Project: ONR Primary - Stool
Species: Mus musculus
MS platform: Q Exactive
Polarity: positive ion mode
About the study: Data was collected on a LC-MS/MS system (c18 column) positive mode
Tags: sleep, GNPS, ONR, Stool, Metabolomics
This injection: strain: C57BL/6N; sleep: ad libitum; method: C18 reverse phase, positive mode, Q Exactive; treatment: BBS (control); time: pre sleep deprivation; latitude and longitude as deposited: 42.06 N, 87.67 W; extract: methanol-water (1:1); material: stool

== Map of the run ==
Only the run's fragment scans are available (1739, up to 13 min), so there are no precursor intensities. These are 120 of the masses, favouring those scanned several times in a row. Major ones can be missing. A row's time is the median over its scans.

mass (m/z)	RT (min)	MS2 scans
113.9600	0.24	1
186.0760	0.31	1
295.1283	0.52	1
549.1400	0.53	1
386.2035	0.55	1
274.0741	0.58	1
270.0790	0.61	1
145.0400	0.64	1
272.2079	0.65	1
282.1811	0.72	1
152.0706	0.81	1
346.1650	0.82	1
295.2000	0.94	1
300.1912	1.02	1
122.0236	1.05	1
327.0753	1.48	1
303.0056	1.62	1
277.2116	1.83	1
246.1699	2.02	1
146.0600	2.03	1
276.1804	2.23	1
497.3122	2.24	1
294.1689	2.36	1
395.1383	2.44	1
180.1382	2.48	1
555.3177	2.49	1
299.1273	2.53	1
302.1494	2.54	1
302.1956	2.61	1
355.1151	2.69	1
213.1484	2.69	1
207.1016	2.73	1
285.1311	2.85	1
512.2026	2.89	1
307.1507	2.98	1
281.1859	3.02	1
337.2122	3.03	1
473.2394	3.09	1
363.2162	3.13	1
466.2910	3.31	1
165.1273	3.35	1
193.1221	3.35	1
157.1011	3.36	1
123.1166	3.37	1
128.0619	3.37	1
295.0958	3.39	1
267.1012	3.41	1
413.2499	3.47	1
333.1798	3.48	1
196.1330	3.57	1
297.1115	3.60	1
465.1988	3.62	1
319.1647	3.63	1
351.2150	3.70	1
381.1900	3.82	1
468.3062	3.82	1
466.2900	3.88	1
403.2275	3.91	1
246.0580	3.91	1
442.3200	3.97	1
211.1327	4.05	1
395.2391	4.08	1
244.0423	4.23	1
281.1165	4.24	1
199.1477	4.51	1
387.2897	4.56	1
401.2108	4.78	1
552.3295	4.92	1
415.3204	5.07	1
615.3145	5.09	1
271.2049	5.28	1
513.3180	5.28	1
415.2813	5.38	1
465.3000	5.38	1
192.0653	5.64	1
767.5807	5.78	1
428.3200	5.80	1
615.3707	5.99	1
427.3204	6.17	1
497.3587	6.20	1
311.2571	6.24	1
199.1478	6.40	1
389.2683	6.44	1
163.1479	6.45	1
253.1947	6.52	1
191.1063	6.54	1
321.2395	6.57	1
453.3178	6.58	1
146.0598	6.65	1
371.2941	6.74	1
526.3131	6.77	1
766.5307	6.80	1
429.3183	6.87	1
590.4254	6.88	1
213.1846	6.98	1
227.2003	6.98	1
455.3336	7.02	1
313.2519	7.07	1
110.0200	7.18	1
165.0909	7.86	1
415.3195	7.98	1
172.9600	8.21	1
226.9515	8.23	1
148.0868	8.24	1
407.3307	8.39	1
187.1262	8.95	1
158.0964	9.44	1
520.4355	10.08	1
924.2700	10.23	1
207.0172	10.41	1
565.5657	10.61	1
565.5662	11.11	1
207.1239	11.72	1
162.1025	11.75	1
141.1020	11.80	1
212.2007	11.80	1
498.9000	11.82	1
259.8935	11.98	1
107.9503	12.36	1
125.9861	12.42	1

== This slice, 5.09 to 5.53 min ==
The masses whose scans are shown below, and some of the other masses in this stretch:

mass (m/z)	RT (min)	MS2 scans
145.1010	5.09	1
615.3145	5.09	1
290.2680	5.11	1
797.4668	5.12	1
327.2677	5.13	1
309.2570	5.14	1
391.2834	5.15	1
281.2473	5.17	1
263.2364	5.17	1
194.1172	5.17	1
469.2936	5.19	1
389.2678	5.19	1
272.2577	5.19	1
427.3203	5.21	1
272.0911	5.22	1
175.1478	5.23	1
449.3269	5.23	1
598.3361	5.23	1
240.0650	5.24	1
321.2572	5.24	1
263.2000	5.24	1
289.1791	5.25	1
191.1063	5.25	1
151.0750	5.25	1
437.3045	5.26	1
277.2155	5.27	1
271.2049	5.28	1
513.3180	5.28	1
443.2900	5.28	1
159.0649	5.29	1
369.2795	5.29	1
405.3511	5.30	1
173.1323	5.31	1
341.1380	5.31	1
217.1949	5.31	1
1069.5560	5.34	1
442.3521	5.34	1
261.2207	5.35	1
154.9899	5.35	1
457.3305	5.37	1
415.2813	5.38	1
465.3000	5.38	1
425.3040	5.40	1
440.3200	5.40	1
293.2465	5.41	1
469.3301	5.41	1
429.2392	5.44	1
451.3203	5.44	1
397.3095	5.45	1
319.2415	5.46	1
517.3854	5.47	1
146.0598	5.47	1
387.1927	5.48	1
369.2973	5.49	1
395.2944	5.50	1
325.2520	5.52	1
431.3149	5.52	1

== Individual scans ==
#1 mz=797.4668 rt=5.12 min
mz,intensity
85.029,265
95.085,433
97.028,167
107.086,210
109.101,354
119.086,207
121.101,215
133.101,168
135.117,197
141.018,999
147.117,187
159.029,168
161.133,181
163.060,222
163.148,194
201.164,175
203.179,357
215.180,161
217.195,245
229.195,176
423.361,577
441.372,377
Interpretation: [M+H]+ of C42H68O14; a weak lead is Soyasaponin III, CC1(C)CC(O)C2(C)CCC3(C)C(=CCC4C5(C)CCC(OC6OC(C(=O)O)C(O)C(O)C6OC6OC(CO)C(O)C(O)C6O)C(C)(CO)C5CCC43C)C2C1 or something close to it. (p = 0.52).
Chance of each structure for C42H68O14 [M+H]+:
Soyasaponin III, CC1(C)CC(O)C2(C)CCC3(C)C(=CCC4C5(C)CCC(OC6OC(C(=O)O)C(O)C(O)C6OC6OC(CO)C(O)C(O)C6O)C(C)(CO)C5CCC43C)C2C1, p=29%
none of these, p=71%
Fragment ions:
441.372 C30H49O2+
423.361 C30H47O+
229.195 C17H25+
217.195 C16H25+
215.180 C16H23+
203.179 C15H23+
201.164 C15H21+
163.148 C12H19+
163.060 C6H11O5+
161.133 C12H17+
159.029 C6H7O5+
147.117 C11H15+
141.018 C6H5O4+
135.117 C10H15+
133.101 C10H13+
121.101 C9H13+
119.086 C9H11+
109.101 C8H13+
107.086 C8H11+
97.028 C5H5O2+
95.085 C7H11+
85.029 C4H5O2+

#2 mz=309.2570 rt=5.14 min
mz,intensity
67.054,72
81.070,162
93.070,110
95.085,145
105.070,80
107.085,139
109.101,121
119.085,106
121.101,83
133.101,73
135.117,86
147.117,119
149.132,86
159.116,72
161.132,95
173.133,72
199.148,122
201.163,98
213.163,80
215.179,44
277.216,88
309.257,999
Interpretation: Best ion formula, uncertain: C23H33+. A better scan would help confirm this. (p = 0.70).
Fragment ions:
309.257 C23H33+ precursor
215.179 C16H23+ (loss of C7H10)
213.163 C16H21+ (loss of C7H12)
201.163 C15H21+
199.148 C15H19+
173.133 C13H17+
161.132 C12H17+
159.116 C12H15+
149.132 C11H17+
147.117 C11H15+
135.117 C10H15+
133.101 C10H13+
121.101 C9H13+
119.085 C9H11+
109.101 C8H13+
107.085 C8H11+
105.070 C8H9+
95.085 C7H11+
93.070 C7H9+
81.070 C6H9+
67.054 C5H7+

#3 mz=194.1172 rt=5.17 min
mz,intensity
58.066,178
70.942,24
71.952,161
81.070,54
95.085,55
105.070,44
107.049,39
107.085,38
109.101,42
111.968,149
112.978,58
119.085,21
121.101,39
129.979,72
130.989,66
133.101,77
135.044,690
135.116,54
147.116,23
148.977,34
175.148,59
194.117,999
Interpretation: Ion C11H16NO2+, likely [M]+ of C11H16NO2; structure open. (p = 0.78).
Chance of each structure for C11H16NO2 [M]+:
(4-carboxyphenyl)methyl-trimethylazanium, C[N+](C)(C)Cc1ccc(C(=O)O)cc1, p=48%
(3-carboxyphenyl)methyl-trimethylazanium, C[N+](C)(C)Cc1cccc(C(=O)O)c1, p=3%
none of these, p=49%
Fragment ions:
194.117 C11H16NO2+ precursor
135.116 C10H15+ (loss of CHNO2)
135.044 C8H7O2+ (loss of C3H9N)
133.101 C10H13+ (loss of CH3NO2)
121.101 C9H13+ (loss of C2H3NO2)
109.101 C8H13+ (loss of C3H3NO2)
107.085 C8H11+ (loss of C3H5NO2)
107.049 C7H7O+ (loss of C4H9NO)
105.070 C8H9+ (loss of C3H7NO2)
95.085 C7H11+ (loss of C4H5NO2)
81.070 C6H9+
58.066 C3H8N+

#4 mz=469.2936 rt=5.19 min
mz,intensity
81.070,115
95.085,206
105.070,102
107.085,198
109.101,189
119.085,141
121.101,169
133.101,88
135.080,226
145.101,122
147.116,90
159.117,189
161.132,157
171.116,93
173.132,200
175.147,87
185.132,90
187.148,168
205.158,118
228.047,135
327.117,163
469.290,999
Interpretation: Ranked ion formulas (unconfirmed): C29H41O5+ 0.78. If C29H41O5+: assigned product ions: 205.158 C14H21O+, 187.148 C14H19+, 185.132 C14H17+, 175.147 C13H19+, 173.132 C13H17+, 171.116 C13H15+, 161.132 C12H17+, 159.117 C12H15+, 147.116 C11H15+, 145.101 C11H13+, 135.080 C9H11O+, 133.101 C10H13+, 121.101 C9H13+, 119.085 C9H11+, 109.101 C8H13+, 107.085 C8H11+, 105.070 C8H9+, 95.085 C7H11+, 81.070 C6H9+. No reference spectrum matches.

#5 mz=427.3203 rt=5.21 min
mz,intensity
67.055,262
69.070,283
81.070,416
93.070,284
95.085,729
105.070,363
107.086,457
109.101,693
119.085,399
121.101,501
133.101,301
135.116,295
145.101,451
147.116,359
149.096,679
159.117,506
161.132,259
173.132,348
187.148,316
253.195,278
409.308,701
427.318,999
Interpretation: Low-mass fragments fit 173.132 C13H17+, 161.132 C12H17+, 159.117 C12H15+, 149.096 C10H13O+, 147.116 C11H15+, 145.101 C11H13+, 135.116 C10H15+, 133.101 C10H13+, 121.101 C9H13+, 119.085 C9H11+, 109.101 C8H13+, 107.086 C8H11+, 105.070 C8H9+, 95.085 C7H11+, 93.070 C7H9+, 81.070 C6H9+, 69.070 C5H9+, 67.055 C5H7+. No formula scored well. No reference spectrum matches.

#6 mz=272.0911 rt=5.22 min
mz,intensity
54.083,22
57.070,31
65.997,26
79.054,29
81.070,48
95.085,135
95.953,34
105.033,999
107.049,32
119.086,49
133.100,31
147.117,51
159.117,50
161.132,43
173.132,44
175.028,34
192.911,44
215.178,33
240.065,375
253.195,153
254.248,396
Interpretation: Ion C15H14NO4+, likely [M+H]+ of C15H13NO4; structure open. (p = 0.81). Likely class: Benzene and substituted derivatives.
Chance of each structure for C15H13NO4 [M+H]+:
methyl 3-benzamido-2-hydroxybenzoate, COC(=O)c1cccc(NC(=O)c2ccccc2)c1O, p=4%
methyl 2-benzamido-5-hydroxybenzoate, COC(=O)c1cc(O)ccc1NC(=O)c1ccccc1, p=3%
COC(=O)c1cc(NC(=O)c2ccccc2)ccc1O (in silico), p=3%
none of these, p=90%
Fragment ions:
240.065 C14H10NO3+ (loss of CH4O)
119.086 C9H11+
105.033 C7H5O+
81.070 C6H9+

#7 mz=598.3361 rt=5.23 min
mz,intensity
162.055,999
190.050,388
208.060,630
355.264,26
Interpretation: Ranked ion formulas (unconfirmed): C34H48NO8+ 0.77. If C34H48NO8+: peaks explained: 208.060 C10H10NO4+, 190.050 C10H8NO3+, 162.055 C9H8NO2+. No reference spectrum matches.

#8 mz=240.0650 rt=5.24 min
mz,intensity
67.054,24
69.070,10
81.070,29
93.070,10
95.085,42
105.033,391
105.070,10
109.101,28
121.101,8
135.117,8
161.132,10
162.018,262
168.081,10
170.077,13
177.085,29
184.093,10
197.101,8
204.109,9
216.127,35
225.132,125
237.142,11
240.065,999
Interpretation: Ion C14H10NO3+, likely [M+H]+ of C14H9NO3; structure open. (p = 0.81).
Chance of each structure for C14H9NO3 [M+H]+:
6-Benzoyl-2(3H)-benzoxazolone, O=C(c1ccccc1)c1ccc2nc(O)oc2c1, p=15%
none of these, p=85%
Fragment ions:
240.065 C14H10NO3+ precursor
105.033 C7H5O+

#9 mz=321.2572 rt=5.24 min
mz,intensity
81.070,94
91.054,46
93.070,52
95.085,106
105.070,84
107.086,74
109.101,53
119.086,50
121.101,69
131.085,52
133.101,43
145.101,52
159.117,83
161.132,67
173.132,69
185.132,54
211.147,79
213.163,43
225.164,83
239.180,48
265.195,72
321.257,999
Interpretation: Best ion formula, uncertain: C24H33+. A better scan would help confirm this. (p = 0.85).
Fragment ions:
321.257 C24H33+ precursor
265.195 C20H25+ (loss of C4H8)
239.180 C18H23+ (loss of C6H10)
225.164 C17H21+ (loss of C7H12)
213.163 C16H21+
211.147 C16H19+
185.132 C14H17+
173.132 C13H17+
161.132 C12H17+
159.117 C12H15+
145.101 C11H13+
133.101 C10H13+
131.085 C10H11+
121.101 C9H13+
119.086 C9H11+
109.101 C8H13+
107.086 C8H11+
105.070 C8H9+
95.085 C7H11+
93.070 C7H9+
91.054 C7H7+
81.070 C6H9+

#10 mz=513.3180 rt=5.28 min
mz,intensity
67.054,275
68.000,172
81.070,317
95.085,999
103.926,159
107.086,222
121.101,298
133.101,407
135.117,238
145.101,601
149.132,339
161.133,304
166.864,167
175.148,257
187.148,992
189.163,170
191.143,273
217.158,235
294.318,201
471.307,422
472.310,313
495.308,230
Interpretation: Losses from the precursor: H2O to 495.308, C2H2O to 471.307. Low-mass fragments fit 161.133 C12H17+, 149.132 C11H17+, 145.101 C11H13+, 135.117 C10H15+, 133.101 C10H13+, 121.101 C9H13+, 107.086 C8H11+, 95.085 C7H11+, 81.070 C6H9+, 67.054 C5H7+. Ranked ion formulas (unconfirmed): C29H46NaO6+ 0.27; C26H45N2O8+ 0.15. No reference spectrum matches.

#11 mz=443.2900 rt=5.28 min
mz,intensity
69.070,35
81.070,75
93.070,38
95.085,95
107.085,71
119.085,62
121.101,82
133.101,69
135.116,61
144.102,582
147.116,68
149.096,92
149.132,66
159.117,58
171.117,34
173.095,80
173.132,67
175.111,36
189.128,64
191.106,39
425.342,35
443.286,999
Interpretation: Ranked ion formulas (unconfirmed): C26H39N2O4+ 0.65. If right, neutral C26H38N2O4, [M+H]+. If C26H39N2O4+: assigned product ions: 191.106 C12H15O2+, 189.128 C13H17O+, 175.111 C12H15O+, 173.132 C13H17+, 173.095 C12H13O+, 171.117 C13H15+, 159.117 C12H15+, 149.132 C11H17+, 149.096 C10H13O+, 147.116 C11H15+, 144.102 C7H14NO2+, 135.116 C10H15+, 133.101 C10H13+, 121.101 C9H13+, 119.085 C9H11+, 107.085 C8H11+, 95.085 C7H11+, 93.070 C7H9+, 81.070 C6H9+, 69.070 C5H9+. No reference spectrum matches.

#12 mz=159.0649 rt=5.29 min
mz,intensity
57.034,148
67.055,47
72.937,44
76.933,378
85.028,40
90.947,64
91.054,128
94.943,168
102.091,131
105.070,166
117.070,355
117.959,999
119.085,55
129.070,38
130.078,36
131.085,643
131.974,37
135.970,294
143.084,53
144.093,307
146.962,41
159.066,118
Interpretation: Likely inorganic or metal-containing ion. A better scan would help confirm this. (p = 0.78)

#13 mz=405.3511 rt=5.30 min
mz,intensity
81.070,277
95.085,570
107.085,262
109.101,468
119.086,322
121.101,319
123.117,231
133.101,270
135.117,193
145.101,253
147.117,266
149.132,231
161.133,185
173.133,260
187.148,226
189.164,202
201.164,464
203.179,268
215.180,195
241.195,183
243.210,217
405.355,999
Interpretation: Ranked ion formulas (unconfirmed): C30H45+ 0.88. If C30H45+: peaks explained: 243.210 C18H27+, 241.195 C18H25+, 215.180 C16H23+, 203.179 C15H23+, 201.164 C15H21+, 189.164 C14H21+, 187.148 C14H19+, 173.133 C13H17+, 161.133 C12H17+, 149.132 C11H17+, 147.117 C11H15+, 145.101 C11H13+, 135.117 C10H15+, 133.101 C10H13+, 123.117 C9H15+, 121.101 C9H13+, 119.086 C9H11+, 109.101 C8H13+, 107.085 C8H11+, 95.085 C7H11+, 81.070 C6H9+. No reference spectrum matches.

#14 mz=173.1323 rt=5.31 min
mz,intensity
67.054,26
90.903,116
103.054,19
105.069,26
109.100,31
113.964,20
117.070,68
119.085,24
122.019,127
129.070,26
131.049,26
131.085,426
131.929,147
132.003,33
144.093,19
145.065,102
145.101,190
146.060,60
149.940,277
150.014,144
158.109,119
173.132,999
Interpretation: Ion formula C13H17+; adduct and structure open.

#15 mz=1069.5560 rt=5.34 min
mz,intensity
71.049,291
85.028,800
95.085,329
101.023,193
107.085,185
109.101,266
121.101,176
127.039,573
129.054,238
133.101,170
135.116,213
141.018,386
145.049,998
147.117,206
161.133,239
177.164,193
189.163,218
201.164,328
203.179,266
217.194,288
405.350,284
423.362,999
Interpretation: Likely Soyasaponin bg, CC1=C(O)C(=O)CC(OC2CC(C)(C)CC3C4=CCC5C6(C)CCC(OC7OC(C(=O)O)C(O)C(O)C7OC7OC(CO)C(O)C(O)C7OC7OC(C)C(O)C(O)C7O)C(C)(CO)C6CCC5(C)C4(C)CCC23C)O1 or a close isomer (C54H84O21, [M+H]+). (p = 0.90).
Chance of each structure:
Soyasaponin bg, CC1=C(O)C(=O)CC(OC2CC(C)(C)CC3C4=CCC5C6(C)CCC(OC7OC(C(=O)O)C(O)C(O)C7OC7OC(CO)C(O)C(O)C7OC7OC(C)C(O)C(O)C7O)C(C)(CO)C6CCC5(C)C4(C)CCC23C)O1 as [M+H]+, p=21%
Primulic acid, CC1OC(OC2C(OC3CCC4(C)C(CCC5(C)C4CC=C4C6CC(C)(C)CCC6(CO)C(O)CC45C)C3(C)C)OC(C(=O)O)C(OC3OC(COC4OC(CO)C(O)C(O)C4O)C(O)C(O)C3O)C2O)C(O)C(O)C1O as [M+H-2H2O]+, p=3%
none of these, p=76%
Fragment ions:
423.362 C30H47O+
405.350 C30H45+
217.194 C16H25+
203.179 C15H23+
201.164 C15H21+
189.163 C14H21+
177.164 C13H21+
161.133 C12H17+
147.117 C11H15+
145.049 C6H9O4+
141.018 C6H5O4+
135.116 C10H15+
133.101 C10H13+
129.054 C6H9O3+
127.039 C6H7O3+
121.101 C9H13+
109.101 C8H13+
107.085 C8H11+
101.023 C4H5O3+
95.085 C7H11+
85.028 C4H5O2+
71.049 C4H7O+

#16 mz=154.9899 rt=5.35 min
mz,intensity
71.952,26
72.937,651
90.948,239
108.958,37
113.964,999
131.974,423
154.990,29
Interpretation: Likely inorganic or metal-containing ion. (p = 0.80)

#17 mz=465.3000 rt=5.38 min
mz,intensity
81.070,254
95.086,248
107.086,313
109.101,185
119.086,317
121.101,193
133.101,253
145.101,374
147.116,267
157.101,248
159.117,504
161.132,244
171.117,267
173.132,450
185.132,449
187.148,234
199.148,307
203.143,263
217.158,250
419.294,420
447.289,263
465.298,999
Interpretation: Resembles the [M+H]+ spectrum of Dysolenticin B (CC(C)=CC1C=C(C2CCC3(C)C4=CCC5C(C)(C)C(=O)CCC5(C)C4CCC23C)C(=O)O1, m/z 451.3207); the precursor differs by +O -H2. So [M+H]+ of C30H40O4. The scaffold is a hypothesis.
Fragment ions:
465.298 C30H41O4+ precursor
447.289 C30H39O3+ (loss of H2O)
419.294 C29H39O2+ (loss of CH2O2)
217.158 C15H21O+
203.143 C14H19O+
199.148 C15H19+
187.148 C14H19+
185.132 C14H17+
173.132 C13H17+
171.117 C13H15+
161.132 C12H17+
159.117 C12H15+
157.101 C12H13+
147.116 C11H15+
145.101 C11H13+
133.101 C10H13+
121.101 C9H13+
119.086 C9H11+
107.086 C8H11+

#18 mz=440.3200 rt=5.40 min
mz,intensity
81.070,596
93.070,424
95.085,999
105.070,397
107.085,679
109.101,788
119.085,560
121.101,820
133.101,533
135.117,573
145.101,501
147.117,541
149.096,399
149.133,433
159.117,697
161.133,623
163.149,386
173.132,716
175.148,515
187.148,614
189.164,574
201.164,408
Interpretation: Low-mass fragments fit 173.132 C13H17+, 163.149 C12H19+, 161.133 C12H17+, 159.117 C12H15+, 149.133 C11H17+, 149.096 C10H13O+, 147.117 C11H15+, 145.101 C11H13+, 135.117 C10H15+, 133.101 C10H13+, 121.101 C9H13+, 119.085 C9H11+, 109.101 C8H13+, 107.085 C8H11+, 105.070 C8H9+, 95.085 C7H11+, 93.070 C7H9+, 81.070 C6H9+. Ranked ion formulas (unconfirmed): C21H46NO8+ 0.27; C25H46NO3S+ 0.27. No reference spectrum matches.

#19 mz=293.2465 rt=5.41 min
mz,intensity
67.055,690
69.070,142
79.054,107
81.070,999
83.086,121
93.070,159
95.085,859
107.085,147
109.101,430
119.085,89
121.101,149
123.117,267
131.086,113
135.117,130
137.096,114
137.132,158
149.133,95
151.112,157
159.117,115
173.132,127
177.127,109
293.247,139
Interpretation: A weak lead: FA 18:3 methyl ester, C19H32O2, [M+H]+. (p = 0.84).
Fragment ions:
293.247 C19H33O2+ precursor
177.127 C12H17O+
159.117 C12H15+
151.112 C10H15O+
149.133 C11H17+
137.132 C10H17+
137.096 C9H13O+
135.117 C10H15+
131.086 C10H11+
123.117 C9H15+
121.101 C9H13+
119.085 C9H11+
109.101 C8H13+
107.085 C8H11+
95.085 C7H11+
93.070 C7H9+
83.086 C6H11+
81.070 C6H9+
79.054 C6H7+
69.070 C5H9+
67.055 C5H7+

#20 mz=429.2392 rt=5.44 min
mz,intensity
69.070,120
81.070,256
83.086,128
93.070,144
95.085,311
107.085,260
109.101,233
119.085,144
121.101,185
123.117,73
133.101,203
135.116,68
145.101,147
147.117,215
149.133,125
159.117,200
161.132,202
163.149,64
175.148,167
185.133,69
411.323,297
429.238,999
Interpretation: Best ion formula, uncertain: C24H38KO4+. This ion alone may not settle the call. (p = 0.85).
Fragment ions:
429.238 C24H38KO4+ precursor
185.133 C14H17+
175.148 C13H19+
163.149 C12H19+
161.132 C12H17+
159.117 C12H15+
149.133 C11H17+
147.117 C11H15+
145.101 C11H13+
135.116 C10H15+
133.101 C10H13+
123.117 C9H15+
121.101 C9H13+
119.085 C9H11+
109.101 C8H13+
107.085 C8H11+
95.085 C7H11+
93.070 C7H9+
83.086 C6H11+
81.070 C6H9+
69.070 C5H9+

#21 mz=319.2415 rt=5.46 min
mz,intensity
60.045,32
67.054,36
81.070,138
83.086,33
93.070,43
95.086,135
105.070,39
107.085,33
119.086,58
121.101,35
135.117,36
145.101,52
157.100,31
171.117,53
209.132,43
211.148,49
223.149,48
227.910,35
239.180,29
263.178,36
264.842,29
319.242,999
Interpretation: Best ion formula, uncertain: C24H31+. A better scan would help confirm this. (p = 0.74).
Fragment ions:
319.242 C24H31+ precursor
263.178 C20H23+ (loss of C4H8)
239.180 C18H23+ (loss of C6H8)
223.149 C17H19+ (loss of C7H12)
211.148 C16H19+
209.132 C16H17+
171.117 C13H15+
145.101 C11H13+
135.117 C10H15+
121.101 C9H13+
119.086 C9H11+
107.085 C8H11+
105.070 C8H9+
95.086 C7H11+
93.070 C7H9+
83.086 C6H11+
81.070 C6H9+
67.054 C5H7+

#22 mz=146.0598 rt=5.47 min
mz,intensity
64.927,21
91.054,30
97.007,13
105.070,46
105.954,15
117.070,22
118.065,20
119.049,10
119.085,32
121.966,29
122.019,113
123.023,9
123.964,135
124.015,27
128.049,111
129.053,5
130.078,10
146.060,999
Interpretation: Ion formula C9H8NO+; adduct and structure open.

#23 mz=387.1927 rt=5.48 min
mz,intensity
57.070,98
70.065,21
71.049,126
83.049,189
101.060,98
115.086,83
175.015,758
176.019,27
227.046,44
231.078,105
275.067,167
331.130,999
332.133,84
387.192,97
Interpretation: Best ion formula, uncertain: C21H27N2O5+. (p = 0.75).
Fragment ions:
387.192 C21H27N2O5+ precursor
331.130 C17H19N2O5+ (loss of C4H8)
275.067 C13H11N2O5+
115.086 C5H11N2O+
101.060 C5H9O2+
83.049 C5H7O+
71.049 C4H7O+
57.070 C4H9+

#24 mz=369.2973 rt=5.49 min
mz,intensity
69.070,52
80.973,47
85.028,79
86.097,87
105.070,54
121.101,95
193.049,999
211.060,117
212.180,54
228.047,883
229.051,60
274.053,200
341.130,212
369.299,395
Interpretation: Low-mass fragments fit 121.101 C9H13+, 105.070 C8H9+, 86.097 C5H12N+, 85.028 C4H5O2+, 69.070 C5H9+. No formula scored well. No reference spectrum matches.

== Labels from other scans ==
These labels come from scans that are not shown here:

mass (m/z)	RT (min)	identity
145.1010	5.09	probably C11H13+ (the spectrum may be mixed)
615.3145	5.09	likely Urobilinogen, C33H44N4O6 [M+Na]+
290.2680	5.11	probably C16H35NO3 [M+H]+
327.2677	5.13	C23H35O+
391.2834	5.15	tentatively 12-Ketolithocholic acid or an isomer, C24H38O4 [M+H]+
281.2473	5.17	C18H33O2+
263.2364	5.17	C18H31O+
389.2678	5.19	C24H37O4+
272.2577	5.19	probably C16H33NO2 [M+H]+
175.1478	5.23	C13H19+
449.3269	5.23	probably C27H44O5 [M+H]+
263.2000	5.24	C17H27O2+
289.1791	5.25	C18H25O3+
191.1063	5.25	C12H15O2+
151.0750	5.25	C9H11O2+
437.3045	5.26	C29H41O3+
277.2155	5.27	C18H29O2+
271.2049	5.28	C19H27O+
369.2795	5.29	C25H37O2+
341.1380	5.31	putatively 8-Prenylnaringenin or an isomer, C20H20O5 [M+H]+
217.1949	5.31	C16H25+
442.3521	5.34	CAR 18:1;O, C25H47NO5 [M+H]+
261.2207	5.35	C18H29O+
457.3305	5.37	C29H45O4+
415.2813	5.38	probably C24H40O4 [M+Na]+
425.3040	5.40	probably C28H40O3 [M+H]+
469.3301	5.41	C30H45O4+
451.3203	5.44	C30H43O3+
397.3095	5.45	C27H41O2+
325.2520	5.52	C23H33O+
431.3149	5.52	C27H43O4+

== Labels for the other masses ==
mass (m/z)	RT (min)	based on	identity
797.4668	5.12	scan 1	tentatively Soyasaponin III or an isomer, C42H68O14 [M+H]+
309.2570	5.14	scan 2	tentatively C23H33+
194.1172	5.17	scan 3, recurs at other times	probably C11H16NO2 [M]+ (perhaps background, or a peak's tail)
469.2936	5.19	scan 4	unknown
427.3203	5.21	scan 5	unknown
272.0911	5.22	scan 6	probably C15H13NO4 [M+H]+
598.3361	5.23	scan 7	unknown
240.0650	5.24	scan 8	probably C14H9NO3 [M+H]+
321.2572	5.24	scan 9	tentatively C24H33+
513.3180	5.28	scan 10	unknown
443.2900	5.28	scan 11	unknown
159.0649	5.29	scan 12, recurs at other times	probably an inorganic or metal-containing ion (perhaps background, or a peak's tail)
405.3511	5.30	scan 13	unknown
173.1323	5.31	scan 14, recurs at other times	probably C13H17+ (perhaps background, or a peak's tail)
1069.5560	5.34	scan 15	likely Soyasaponin bg or an isomer, C54H84O21 [M+H]+
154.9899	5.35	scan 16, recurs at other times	probably an inorganic or metal-containing ion (perhaps background, or a peak's tail)
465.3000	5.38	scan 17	probably C30H40O4 [M+H]+
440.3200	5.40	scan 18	unknown
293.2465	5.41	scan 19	tentatively FA 18:3 methyl ester, C19H32O2 [M+H]+
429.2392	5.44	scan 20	tentatively C24H38KO4+
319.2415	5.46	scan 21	tentatively C24H31+
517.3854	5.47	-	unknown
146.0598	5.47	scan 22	probably C9H8NO+
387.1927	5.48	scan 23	tentatively C21H27N2O5+
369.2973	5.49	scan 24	unknown
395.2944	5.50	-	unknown